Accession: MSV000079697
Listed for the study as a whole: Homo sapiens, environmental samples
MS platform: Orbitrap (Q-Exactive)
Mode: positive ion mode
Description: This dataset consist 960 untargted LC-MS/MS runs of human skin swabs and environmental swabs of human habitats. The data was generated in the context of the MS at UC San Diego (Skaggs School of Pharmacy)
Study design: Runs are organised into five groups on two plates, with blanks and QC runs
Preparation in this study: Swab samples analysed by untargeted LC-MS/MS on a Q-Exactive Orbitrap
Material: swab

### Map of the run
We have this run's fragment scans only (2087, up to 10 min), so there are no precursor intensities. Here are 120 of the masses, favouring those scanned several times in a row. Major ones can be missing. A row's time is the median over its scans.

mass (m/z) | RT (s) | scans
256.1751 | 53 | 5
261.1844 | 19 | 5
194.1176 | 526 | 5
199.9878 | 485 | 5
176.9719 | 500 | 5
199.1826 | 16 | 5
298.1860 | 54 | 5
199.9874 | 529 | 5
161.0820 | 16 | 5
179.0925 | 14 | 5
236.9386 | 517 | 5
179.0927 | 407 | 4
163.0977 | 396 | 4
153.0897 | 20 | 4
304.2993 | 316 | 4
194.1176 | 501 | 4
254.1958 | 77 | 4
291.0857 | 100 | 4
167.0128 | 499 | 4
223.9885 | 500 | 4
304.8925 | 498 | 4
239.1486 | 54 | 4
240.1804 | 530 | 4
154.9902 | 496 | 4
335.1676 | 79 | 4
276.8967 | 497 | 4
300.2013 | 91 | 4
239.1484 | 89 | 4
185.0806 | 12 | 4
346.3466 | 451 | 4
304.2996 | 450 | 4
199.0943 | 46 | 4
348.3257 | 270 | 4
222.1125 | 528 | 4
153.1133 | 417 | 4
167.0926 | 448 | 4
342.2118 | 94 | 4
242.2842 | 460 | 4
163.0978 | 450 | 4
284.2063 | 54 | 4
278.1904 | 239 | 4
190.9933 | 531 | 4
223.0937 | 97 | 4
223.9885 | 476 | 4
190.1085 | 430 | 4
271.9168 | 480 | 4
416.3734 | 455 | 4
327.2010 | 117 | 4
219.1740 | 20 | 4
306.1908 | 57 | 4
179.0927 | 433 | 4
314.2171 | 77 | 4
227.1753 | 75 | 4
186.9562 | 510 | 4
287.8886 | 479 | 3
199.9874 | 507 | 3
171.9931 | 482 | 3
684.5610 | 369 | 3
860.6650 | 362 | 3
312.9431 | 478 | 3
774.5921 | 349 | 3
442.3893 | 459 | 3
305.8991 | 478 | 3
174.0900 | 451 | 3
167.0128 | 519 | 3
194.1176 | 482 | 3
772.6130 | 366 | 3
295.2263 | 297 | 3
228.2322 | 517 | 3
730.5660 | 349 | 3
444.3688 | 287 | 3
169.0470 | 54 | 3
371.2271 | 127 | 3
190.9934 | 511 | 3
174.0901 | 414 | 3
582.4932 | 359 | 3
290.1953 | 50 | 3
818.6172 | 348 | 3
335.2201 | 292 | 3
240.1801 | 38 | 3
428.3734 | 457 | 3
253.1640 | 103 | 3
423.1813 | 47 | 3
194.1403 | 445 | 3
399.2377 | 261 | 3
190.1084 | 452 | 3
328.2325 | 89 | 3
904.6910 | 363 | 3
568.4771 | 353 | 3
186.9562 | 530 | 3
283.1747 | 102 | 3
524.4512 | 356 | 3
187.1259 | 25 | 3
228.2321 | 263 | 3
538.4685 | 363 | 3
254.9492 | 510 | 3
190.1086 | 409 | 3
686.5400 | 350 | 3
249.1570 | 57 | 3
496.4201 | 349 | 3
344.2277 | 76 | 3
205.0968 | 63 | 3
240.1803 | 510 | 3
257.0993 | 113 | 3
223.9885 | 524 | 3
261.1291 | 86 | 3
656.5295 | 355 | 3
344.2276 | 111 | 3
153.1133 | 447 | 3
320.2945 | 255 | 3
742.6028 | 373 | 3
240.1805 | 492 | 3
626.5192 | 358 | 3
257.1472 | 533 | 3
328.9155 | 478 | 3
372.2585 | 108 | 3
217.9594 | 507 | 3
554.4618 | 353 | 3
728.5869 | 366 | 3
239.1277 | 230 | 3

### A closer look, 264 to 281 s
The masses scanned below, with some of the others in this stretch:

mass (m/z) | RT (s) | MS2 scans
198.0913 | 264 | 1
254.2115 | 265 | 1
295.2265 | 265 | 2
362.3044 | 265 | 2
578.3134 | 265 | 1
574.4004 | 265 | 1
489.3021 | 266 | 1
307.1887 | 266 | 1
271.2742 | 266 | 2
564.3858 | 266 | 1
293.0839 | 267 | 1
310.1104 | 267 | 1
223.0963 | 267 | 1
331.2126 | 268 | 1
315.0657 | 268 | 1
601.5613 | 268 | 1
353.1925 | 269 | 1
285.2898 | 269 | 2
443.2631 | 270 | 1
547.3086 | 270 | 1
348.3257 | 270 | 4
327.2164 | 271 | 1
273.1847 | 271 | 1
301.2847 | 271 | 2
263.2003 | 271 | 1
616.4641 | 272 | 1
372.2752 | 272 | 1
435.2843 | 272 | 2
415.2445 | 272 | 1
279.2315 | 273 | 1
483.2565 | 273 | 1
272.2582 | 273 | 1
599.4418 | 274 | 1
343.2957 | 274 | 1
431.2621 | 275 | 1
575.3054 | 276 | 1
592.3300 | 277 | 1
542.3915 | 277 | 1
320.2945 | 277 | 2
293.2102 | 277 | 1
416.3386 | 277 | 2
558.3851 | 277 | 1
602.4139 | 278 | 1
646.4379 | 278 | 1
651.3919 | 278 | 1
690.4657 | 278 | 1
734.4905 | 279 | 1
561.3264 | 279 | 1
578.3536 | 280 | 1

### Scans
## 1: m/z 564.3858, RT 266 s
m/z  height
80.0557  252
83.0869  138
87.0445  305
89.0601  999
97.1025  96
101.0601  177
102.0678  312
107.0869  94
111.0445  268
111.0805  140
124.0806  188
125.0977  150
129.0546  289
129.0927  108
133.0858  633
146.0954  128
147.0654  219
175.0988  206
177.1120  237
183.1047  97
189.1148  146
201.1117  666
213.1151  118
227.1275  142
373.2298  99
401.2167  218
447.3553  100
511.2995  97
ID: Fragments with one fitting formula: 147.0654 C6H11O4+, 129.0546 C6H9O3+, 111.0805 C7H11O+, 111.0445 C6H7O2+, 101.0601 C5H9O2+, 89.0601 C4H9O2+, 87.0445 C4H7O2+. Commonly read as 89.0601 (polyethylene glycol unit), though other structures fit.

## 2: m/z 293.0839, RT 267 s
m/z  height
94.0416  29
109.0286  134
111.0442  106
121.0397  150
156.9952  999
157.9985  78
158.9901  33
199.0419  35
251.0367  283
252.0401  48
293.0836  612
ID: [M+H]+ of C15H16O4S: 4-((4-Isopropoxyphenyl)sulfonyl)phenol, CC(C)Oc1ccc(S(=O)(=O)c2ccc(O)cc2)cc1.
Possible structures for C15H16O4S [M+H]+ (probability): 4-((4-Isopropoxyphenyl)sulfonyl)phenol, CC(C)Oc1ccc(S(=O)(=O)c2ccc(O)cc2)cc1, p=91%; something else, p=9%
Fragment ions: 293.0836 = C15H17O4S+ (precursor); 156.9952 = C6H5O3S+; 111.0442 = C6H7O2+; 109.0286 = C6H5O2+

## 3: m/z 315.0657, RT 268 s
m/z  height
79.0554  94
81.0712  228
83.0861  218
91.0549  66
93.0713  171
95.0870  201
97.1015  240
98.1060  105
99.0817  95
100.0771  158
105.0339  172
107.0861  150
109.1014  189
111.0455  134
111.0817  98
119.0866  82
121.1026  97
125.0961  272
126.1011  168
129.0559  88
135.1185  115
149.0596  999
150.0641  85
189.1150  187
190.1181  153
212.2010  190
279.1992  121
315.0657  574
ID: Appears at about the same time as scan 2, and together they fit one molecule, C15H16O4S, as [M+H]+ there and [M+Na]+ here. Tentatively 4-((4-Isopropoxyphenyl)sulfonyl)phenol, CC(C)Oc1ccc(S(=O)(=O)c2ccc(O)cc2)cc1 (C15H16O4S, [M+Na]+). Another ion of the same compound would help confirm this.
Fragment ions: 315.0657 = C15H16NaO4S+ (precursor); 149.0596 = C9H9O2+; 125.0961 = C8H13O+; 119.0866 = C9H11+; 109.1014 = C8H13+; 107.0861 = C8H11+; 105.0339 = C7H5O+; 97.1015 = C7H13+; 91.0549 = C7H7+; 83.0861 = C6H11+

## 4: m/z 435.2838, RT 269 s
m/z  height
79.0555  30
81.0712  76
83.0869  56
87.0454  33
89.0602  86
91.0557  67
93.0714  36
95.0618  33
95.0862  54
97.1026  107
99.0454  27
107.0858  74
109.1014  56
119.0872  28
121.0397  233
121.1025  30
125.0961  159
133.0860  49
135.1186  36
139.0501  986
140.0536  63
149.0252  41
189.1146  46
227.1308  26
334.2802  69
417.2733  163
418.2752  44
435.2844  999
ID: Likely formula C24H38N2O5 ([M+H]+, ion C24H39N2O5+). A better scan would help confirm this.
Fragment ions: 435.2844 = C24H39N2O5+ (precursor); 139.0501 = C6H7N2O2+; 125.0961 = C8H13O+; 121.0397 = C6H5N2O+; 109.1014 = C8H13+; 107.0858 = C8H11+; 95.0862 = C7H11+

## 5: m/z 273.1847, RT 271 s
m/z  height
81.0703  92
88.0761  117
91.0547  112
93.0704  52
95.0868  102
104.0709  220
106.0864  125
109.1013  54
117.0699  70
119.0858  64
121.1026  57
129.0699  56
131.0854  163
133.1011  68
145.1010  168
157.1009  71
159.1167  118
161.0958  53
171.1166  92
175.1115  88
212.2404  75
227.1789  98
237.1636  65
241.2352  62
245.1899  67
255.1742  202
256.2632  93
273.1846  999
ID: The ion is C18H25O2+.
Fragment ions: 273.1846 = C18H25O2+ (precursor); 255.1742 = C18H23O+ loss of H2O; 245.1899 = C17H25O+ loss of CO; 237.1636 = C18H21+ loss of 2 H2O; 227.1789 = C17H23+ loss of CH2O2; 175.1115 = C12H15O+ loss of C6H10O; 171.1166 = C13H15+; 161.0958 = C11H13O+; 159.1167 = C12H15+; 157.1009 = C12H13+; 145.1010 = C11H13+; 131.0854 = C10H11+; 129.0699 = C10H9+; 119.0858 = C9H11+; 117.0699 = C9H9+; 109.1013 = C8H13+; 93.0704 = C7H9+; 91.0547 = C7H7+; 81.0703 = C6H9+

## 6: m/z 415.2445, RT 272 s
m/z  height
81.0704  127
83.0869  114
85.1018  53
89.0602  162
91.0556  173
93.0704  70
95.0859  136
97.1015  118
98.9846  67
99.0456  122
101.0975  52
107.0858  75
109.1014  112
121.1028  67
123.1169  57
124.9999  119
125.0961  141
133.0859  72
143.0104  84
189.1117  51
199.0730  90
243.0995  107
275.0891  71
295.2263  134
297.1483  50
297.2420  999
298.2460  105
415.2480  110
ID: Ion formula probably C18H40O8P+. A better scan would help confirm this.

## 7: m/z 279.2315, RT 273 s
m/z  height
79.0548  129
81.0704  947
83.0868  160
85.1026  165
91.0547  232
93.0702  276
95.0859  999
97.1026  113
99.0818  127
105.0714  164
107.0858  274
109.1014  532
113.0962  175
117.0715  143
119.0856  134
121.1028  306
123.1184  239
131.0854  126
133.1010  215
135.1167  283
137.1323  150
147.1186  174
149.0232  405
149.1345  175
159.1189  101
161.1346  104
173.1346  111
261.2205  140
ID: Tentative formulas, best first: C18H31O2+, score 0.88. Under C18H31O2+: assigned ions: 137.1323 C10H17+, 135.1167 C10H15+, 131.0854 C10H11+, 119.0856 C9H11+, 113.0962 C7H13O+, 109.1014 C8H13+, 107.0858 C8H11+, 95.0859 C7H11+, 93.0702 C7H9+, 91.0547 C7H7+, 81.0704 C6H9+, 79.0548 C6H7+.

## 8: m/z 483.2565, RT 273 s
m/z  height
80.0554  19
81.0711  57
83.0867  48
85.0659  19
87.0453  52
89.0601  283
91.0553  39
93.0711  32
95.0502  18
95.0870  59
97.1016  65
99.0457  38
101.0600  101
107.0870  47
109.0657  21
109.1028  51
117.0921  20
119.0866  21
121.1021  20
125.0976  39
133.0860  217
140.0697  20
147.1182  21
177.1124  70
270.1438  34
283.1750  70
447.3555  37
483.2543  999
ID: Fragments with one fitting formula: 101.0600 C5H9O2+, 97.1016 C7H13+, 89.0601 C4H9O2+. Commonly read as 89.0601 (polyethylene glycol unit), though other structures fit.

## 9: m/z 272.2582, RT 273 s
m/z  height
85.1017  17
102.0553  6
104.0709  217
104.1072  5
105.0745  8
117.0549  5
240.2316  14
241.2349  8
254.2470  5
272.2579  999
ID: Likely 2-(Dodecyldimethylammonio)acetate, CCCCCCCCCCCC[N+](C)(C)CC(=O)[O-] or a close isomer (C16H33NO2, [M+H]+).
Fragment ions: 272.2579 = C16H34NO2+ (precursor); 104.0709 = C4H10NO2+; 85.1017 = C6H13+

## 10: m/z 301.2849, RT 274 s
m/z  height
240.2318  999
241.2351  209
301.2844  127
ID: Likely lauramidopropyl dimethylamine oxide, CCCCCCCCCCCC(=O)NCCC[N+](C)(C)[O-] or a close isomer (C17H36N2O2, [M+H]+).
Fragment ions: 301.2844 = C17H37N2O2+ (precursor); 240.2318 = C15H30NO+ loss of C2H7NO

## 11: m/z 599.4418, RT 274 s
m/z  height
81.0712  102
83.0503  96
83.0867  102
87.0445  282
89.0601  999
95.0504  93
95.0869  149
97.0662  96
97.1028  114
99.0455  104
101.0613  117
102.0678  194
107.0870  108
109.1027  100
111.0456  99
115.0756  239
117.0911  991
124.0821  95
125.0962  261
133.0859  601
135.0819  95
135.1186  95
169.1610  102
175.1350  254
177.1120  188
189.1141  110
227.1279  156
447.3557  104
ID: Fragments with one fitting formula: 125.0962 C8H13O+, 117.0911 C6H13O2+, 115.0756 C6H11O2+, 89.0601 C4H9O2+, 87.0445 C4H7O2+. Commonly read as 89.0601 (polyethylene glycol unit), though other structures fit.

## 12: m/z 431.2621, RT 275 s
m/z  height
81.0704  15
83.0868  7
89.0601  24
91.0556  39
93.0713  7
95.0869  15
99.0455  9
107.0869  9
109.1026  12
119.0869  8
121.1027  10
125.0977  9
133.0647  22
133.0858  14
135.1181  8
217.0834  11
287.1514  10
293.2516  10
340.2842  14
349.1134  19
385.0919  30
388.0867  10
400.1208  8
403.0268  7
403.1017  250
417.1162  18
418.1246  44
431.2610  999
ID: Fragments with one fitting formula: 89.0601 C4H9O2+, 81.0704 C6H9+.

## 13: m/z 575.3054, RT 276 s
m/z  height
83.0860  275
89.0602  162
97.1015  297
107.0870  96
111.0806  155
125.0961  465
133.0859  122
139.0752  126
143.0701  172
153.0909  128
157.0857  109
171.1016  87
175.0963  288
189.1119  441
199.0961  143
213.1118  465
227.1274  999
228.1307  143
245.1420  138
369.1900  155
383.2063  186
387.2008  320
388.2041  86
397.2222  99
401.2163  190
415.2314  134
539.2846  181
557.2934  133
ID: Ion formula probably C28H47O12+.
Fragment ions: 539.2846 = C28H43O10+ loss of 2 H2O; 401.2163 = C20H33O8+; 397.2222 = C21H33O7+; 387.2008 = C19H31O8+; 383.2063 = C20H31O7+; 227.1274 = C12H19O4+; 213.1118 = C11H17O4+; 199.0961 = C10H15O4+; 189.1119 = C9H17O4+; 175.0963 = C8H15O4+; 171.1016 = C9H15O3+; 157.0857 = C8H13O3+; 153.0909 = C9H13O2+; 143.0701 = C7H11O3+; 139.0752 = C8H11O2+; 125.0961 = C8H13O+; 111.0806 = C7H11O+; 97.1015 = C7H13+; 89.0602 = C4H9O2+; 83.0860 = C6H11+

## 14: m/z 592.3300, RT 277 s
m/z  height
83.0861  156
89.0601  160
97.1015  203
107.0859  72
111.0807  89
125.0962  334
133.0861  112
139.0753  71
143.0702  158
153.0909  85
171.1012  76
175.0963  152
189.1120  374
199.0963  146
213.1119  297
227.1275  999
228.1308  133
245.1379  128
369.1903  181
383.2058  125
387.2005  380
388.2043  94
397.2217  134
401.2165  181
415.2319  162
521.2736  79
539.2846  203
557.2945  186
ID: Ion formula probably C28H50NO12+.
Fragment ions: 557.2945 = C28H45O11+ loss of H2O + NH3; 539.2846 = C28H43O10+ loss of 2 H2O + NH3; 521.2736 = C28H41O9+; 415.2319 = C21H35O8+; 401.2165 = C20H33O8+; 397.2217 = C21H33O7+; 383.2058 = C20H31O7+; 369.1903 = C19H29O7+; 245.1379 = C12H21O5+; 227.1275 = C12H19O4+; 213.1119 = C11H17O4+; 199.0963 = C10H15O4+; 189.1120 = C9H17O4+; 175.0963 = C8H15O4+; 171.1012 = C9H15O3+; 153.0909 = C9H13O2+; 143.0702 = C7H11O3+; 139.0753 = C8H11O2+; 125.0962 = C8H13O+; 111.0807 = C7H11O+; 107.0859 = C8H11+; 97.1015 = C7H13+; 89.0601 = C4H9O2+; 83.0861 = C6H11+

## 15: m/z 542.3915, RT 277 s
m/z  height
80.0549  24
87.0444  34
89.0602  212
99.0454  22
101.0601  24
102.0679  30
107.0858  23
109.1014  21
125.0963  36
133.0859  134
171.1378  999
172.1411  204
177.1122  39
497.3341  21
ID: Fragments with one fitting formula: 89.0602 C4H9O2+. Commonly read as 89.0602 (polyethylene glycol unit), though other structures fit.

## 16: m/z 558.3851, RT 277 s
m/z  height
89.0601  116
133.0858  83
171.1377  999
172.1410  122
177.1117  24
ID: [M+NH4]+ of C26H52O11, probably CCCCCCCC(=O)OCCOCCOCCOCCOCCOCCOCCOCCOCCO.
Possible structures for C26H52O11 [M+NH4]+ (probability): CCCCCCCC(=O)OCCOCCOCCOCCOCCOCCOCCOCCOCCO, p=74%; CCCCC(CC)C(=O)OCCOCCOCCOCCOCCOCCOCCOCCOCCO, p=5%; something else, p=21%
Fragment ions: 171.1377 = C10H19O2+; 89.0601 = C4H9O2+

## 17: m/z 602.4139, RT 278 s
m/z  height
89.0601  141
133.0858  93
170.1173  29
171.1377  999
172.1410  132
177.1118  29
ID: Fragments with one fitting formula: 89.0601 C4H9O2+. Tentative formulas, best first: C30H62NNaO7P+, score 0.25; C34H56N3O6+, score 0.17.

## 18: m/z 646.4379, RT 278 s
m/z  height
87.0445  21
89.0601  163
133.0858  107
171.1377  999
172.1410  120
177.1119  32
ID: [M+NH4]+ of C30H60O13, probably CCCCCCCC(=O)OCCOCCOCCOCCOCCOCCOCCOCCOCCOCCOCCO.
Possible structures for C30H60O13 [M+NH4]+ (probability): CCCCCCCC(=O)OCCOCCOCCOCCOCCOCCOCCOCCOCCOCCOCCO, p=73%; CCCCC(CC)C(=O)OCCOCCOCCOCCOCCOCCOCCOCCOCCOCCOCCO, p=7%; something else, p=20%
Fragment ions: 171.1377 = C10H19O2+; 89.0601 = C4H9O2+

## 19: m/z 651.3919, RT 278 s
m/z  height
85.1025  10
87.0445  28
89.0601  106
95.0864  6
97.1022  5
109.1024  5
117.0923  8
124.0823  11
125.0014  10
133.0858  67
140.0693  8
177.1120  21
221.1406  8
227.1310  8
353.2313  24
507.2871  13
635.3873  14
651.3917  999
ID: Appears at about the same time as scan 18, and the two masses fit one molecule, C30H60O13, as [M+NH4]+ there and [M+Na]+ here. Tentatively CCCCCCCC(=O)OCCOCCOCCOCCOCCOCCOCCOCCOCCOCCOCCO (C30H60O13, [M+Na]+). Class: Fatty Acyls. Another ion of the same compound would help confirm this.
Fragment ions: 651.3917 = C30H60NaO13+ (precursor); 353.2313 = C18H34NaO5+; 109.1024 = C8H13+; 97.1022 = C7H13+; 95.0864 = C7H11+; 89.0601 = C4H9O2+; 87.0445 = C4H7O2+

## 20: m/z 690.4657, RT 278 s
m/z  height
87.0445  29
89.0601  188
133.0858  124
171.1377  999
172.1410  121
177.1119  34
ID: [M+NH4]+ of C32H64O14, probably CCCCCCCC(=O)OCCOCCOCCOCCOCCOCCOCCOCCOCCOCCOCCOCCO. Class: Fatty Acyls.
Possible structures for C32H64O14 [M+NH4]+ (probability): CCCCCCCC(=O)OCCOCCOCCOCCOCCOCCOCCOCCOCCOCCOCCOCCO, p=77%; something else, p=23%
Fragment ions: 171.1377 = C10H19O2+; 89.0601 = C4H9O2+

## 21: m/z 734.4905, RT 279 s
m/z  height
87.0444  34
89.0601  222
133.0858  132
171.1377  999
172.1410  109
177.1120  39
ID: [M+NH4]+ of C34H68O15, probably CCCCCCCC(=O)OCCOCCOCCOCCOCCOCCOCCOCCOCCOCCOCCOCCOCCO.
Possible structures for C34H68O15 [M+NH4]+ (probability): CCCCCCCC(=O)OCCOCCOCCOCCOCCOCCOCCOCCOCCOCCOCCOCCOCCO, p=73%; CCCCC(CC)C(=O)OCCOCCOCCOCCOCCOCCOCCOCCOCCOCCOCCOCCOCCO, p=4%; something else, p=23%
Fragment ions: 171.1377 = C10H19O2+; 89.0601 = C4H9O2+

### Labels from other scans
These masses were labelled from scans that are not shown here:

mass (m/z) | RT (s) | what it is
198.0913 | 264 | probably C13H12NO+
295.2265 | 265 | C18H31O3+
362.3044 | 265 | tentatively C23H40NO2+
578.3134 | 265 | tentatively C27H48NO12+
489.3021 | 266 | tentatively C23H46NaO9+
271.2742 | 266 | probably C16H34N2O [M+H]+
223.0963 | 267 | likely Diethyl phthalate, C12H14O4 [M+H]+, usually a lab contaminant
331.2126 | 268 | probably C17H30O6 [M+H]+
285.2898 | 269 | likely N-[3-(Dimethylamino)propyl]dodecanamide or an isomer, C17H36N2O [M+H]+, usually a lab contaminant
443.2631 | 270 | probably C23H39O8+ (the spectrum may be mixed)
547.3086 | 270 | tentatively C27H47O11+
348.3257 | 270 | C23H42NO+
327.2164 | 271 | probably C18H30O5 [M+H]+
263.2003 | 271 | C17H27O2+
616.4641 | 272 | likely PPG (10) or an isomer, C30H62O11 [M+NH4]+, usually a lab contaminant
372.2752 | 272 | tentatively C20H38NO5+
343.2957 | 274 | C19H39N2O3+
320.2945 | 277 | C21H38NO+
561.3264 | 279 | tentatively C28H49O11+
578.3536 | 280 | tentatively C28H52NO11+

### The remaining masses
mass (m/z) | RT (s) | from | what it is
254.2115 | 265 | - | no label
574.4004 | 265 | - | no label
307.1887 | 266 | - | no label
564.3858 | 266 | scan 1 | no label
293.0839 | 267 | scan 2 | 4-((4-Isopropoxyphenyl)sulfonyl)phenol, C15H16O4S [M+H]+, usually a lab contaminant
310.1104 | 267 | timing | probably [M+NH4]+ of the molecule that gives 293.0839 (4-((4-Isopropoxyphenyl)sulfonyl)phenol), usually a lab contaminant
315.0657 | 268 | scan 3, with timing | probably [M+Na]+ of the molecule that gives 293.0839 (4-((4-Isopropoxyphenyl)sulfonyl)phenol), usually a lab contaminant
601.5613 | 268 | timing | probably [2M+H]+ of the molecule that gives 301.2847 (likely lauramidopropyl dimethylamine oxide or an isomer), usually a lab contaminant
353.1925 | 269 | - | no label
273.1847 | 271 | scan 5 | C18H25O2+
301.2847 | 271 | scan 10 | likely lauramidopropyl dimethylamine oxide or an isomer, C17H36N2O2 [M+H]+, usually a lab contaminant
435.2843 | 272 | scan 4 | probably C24H38N2O5 [M+H]+
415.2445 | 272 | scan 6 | tentatively C18H40O8P+
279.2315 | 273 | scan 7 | no label
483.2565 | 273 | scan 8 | no label
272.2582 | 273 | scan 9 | likely 2-(Dodecyldimethylammonio)acetate or an isomer, C16H33NO2 [M+H]+, usually a lab contaminant
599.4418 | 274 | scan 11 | no label
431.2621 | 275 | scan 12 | no label
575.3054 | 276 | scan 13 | tentatively C28H47O12+
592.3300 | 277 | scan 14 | tentatively C28H50NO12+
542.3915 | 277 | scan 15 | no label
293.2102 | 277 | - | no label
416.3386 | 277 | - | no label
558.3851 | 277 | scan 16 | likely CCCCCCCC(=O)OCCOCCOCCOCCOCCOCCOCCOCCOCCO, C26H52O11 [M+NH4]+, usually a lab contaminant
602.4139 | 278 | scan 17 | no label
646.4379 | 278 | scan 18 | likely CCCCCCCC(=O)OCCOCCOCCOCCOCCOCCOCCOCCOCCOCCOCCO, C30H60O13 [M+NH4]+, usually a lab contaminant
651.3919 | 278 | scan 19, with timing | probably [M+Na]+ of the molecule that gives 646.4379 (C30H60O13), usually a lab contaminant
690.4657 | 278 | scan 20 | likely CCCCCCCC(=O)OCCOCCOCCOCCOCCOCCOCCOCCOCCOCCOCCOCCO, C32H64O14 [M+NH4]+, usually a lab contaminant
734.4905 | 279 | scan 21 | likely CCCCCCCC(=O)OCCOCCOCCOCCOCCOCCOCCOCCOCCOCCOCCOCCOCCO, C34H68O15 [M+NH4]+, usually a lab contaminant

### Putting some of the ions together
- At 267 s, 3 masses probably come from one molecule, 4-((4-Isopropoxyphenyl)sulfonyl)phenol (C15H16O4S), usually a lab contaminant: 293.0839 [M+H]+, 315.0657 [M+Na]+ and 310.1104 [M+NH4]+.
- At 271 s, 2 masses probably come from one molecule, likely lauramidopropyl dimethylamine oxide or an isomer (C17H36N2O2), usually a lab contaminant: 301.2847 [M+H]+ and 601.5613 [2M+H]+.
- At 278 s, 2 masses probably come from one molecule, likely CCCCCCCC(=O)OCCOCCOCCOCCOCCOCCOCCOCCOCCOCCOCCO (C30H60O13), usually a lab contaminant: 646.4379 [M+NH4]+ and 651.3919 [M+Na]+.